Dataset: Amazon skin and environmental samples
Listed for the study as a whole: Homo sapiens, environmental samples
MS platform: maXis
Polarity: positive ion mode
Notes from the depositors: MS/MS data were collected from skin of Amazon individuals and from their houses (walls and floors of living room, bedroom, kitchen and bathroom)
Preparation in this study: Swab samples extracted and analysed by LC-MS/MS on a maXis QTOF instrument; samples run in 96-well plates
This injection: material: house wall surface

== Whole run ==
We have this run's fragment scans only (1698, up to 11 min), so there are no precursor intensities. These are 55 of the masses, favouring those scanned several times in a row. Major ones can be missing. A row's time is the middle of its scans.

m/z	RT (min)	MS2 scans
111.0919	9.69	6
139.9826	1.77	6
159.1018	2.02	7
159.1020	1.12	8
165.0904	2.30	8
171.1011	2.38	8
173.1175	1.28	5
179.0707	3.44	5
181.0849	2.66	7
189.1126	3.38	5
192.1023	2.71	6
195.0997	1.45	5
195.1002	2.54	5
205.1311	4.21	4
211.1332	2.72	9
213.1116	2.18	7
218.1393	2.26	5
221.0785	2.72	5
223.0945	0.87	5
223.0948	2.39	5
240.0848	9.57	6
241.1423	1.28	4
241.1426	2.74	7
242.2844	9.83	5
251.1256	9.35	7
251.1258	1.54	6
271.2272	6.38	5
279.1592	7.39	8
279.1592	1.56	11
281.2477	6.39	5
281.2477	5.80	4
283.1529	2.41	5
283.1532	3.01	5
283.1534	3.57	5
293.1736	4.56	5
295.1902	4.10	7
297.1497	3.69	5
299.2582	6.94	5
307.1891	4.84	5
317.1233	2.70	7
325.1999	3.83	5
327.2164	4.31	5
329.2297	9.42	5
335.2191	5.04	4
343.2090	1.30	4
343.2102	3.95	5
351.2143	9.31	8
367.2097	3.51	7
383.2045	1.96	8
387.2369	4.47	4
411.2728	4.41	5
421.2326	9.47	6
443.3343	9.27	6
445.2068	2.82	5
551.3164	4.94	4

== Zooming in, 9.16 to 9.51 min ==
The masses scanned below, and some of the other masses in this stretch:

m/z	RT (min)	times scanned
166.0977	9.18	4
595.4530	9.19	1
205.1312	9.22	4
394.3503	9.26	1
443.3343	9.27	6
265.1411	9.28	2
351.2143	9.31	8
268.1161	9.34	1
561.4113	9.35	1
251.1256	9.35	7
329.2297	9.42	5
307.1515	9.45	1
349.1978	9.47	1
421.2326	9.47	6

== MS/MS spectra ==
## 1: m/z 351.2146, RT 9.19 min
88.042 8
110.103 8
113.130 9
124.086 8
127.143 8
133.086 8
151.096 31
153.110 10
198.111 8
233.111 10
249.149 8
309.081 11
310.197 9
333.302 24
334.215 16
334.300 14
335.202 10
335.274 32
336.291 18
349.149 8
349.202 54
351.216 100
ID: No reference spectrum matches. No confident formula. By mass alone: 133.086 C6H13O3+, 124.086 C6H10N3+. Commonly read as 133.086 (polyethylene glycol unit), though other structures fit.

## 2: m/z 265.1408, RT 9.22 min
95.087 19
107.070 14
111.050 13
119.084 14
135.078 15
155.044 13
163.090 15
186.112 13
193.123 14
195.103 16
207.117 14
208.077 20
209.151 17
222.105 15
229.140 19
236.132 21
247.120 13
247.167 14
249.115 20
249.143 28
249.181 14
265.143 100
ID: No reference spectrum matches. No confident formula. By mass alone: 107.070 C4H11O3+.

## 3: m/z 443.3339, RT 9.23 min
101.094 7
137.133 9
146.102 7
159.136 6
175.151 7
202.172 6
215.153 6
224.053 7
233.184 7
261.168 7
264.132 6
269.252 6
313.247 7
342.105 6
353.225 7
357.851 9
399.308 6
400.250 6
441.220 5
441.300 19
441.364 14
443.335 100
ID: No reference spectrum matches. No confident formula. By mass alone: 137.133 C10H17+.

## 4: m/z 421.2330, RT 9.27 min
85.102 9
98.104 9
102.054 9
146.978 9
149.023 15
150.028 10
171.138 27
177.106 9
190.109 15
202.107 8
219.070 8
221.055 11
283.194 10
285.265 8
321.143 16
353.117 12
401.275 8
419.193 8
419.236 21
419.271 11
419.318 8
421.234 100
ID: Best ion formula, uncertain: C18H39NaO7P+. This scan alone may not settle the call.

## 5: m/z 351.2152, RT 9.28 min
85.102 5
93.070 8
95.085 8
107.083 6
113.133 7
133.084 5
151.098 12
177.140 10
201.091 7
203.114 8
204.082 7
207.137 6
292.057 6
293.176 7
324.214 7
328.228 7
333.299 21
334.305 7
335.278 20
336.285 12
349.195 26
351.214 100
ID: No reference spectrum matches. No confident formula. By mass alone: 113.133 C8H17+, 95.085 C7H11+, 93.070 C7H9+, 85.102 C6H13+.

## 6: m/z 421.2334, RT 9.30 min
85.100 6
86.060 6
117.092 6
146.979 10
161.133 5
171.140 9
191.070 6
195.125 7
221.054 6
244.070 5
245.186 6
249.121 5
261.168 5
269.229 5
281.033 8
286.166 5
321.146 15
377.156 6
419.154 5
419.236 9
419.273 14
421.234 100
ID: Tentatively Tri(butoxyethyl)phosphate, CCCCOCCOP(=O)(OCCOCCCC)OCCOCCCC (C18H39O7P, [M+Na]+).

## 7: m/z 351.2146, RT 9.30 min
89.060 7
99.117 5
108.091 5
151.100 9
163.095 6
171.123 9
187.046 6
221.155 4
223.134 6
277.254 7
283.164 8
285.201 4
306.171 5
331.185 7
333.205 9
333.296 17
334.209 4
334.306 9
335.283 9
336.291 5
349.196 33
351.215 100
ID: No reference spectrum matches. No confident formula. Precursor loses H2O to 333.205. By mass alone: 99.117 C7H15+, 89.060 C4H9O2+. Commonly read as 89.060 (polyethylene glycol unit), though other structures fit.

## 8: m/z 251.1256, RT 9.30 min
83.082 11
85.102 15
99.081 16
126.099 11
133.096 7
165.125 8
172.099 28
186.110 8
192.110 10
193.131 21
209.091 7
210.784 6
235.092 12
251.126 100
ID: Best ion formula, uncertain: C12H20NaO4+. This scan alone may not settle the call.

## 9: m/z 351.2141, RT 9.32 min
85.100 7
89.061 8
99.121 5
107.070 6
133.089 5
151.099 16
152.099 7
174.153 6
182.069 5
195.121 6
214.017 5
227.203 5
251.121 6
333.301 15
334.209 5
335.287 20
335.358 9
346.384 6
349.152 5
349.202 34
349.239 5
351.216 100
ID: Best ion formula, uncertain: C18H32NaO5+. This spectrum alone may not be enough to confirm it.

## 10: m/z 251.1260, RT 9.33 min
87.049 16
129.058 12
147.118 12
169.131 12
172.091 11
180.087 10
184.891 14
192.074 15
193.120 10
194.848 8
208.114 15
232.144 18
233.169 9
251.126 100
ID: Best ion formula, uncertain: C12H20NaO4+. This scan alone may not settle the call.

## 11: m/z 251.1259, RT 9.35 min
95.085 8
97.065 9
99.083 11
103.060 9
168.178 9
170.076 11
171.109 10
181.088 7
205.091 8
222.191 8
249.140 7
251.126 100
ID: Best ion formula, uncertain: C12H20NaO4+. This scan alone may not settle the call.

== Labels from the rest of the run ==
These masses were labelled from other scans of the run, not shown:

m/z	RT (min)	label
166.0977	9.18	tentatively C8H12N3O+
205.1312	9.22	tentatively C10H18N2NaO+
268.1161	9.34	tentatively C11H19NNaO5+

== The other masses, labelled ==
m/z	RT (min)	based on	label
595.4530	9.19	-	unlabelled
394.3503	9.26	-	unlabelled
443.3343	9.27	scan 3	unlabelled
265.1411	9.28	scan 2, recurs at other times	unlabelled (perhaps background, or a peak's tail)
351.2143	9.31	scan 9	tentatively C18H32NaO5+
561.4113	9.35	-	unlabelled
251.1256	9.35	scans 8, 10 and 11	tentatively C12H20NaO4+
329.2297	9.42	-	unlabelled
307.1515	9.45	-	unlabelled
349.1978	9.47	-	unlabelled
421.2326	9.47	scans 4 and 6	tentatively Tri(butoxyethyl)phosphate, C18H39O7P [M+Na]+, usually a lab contaminant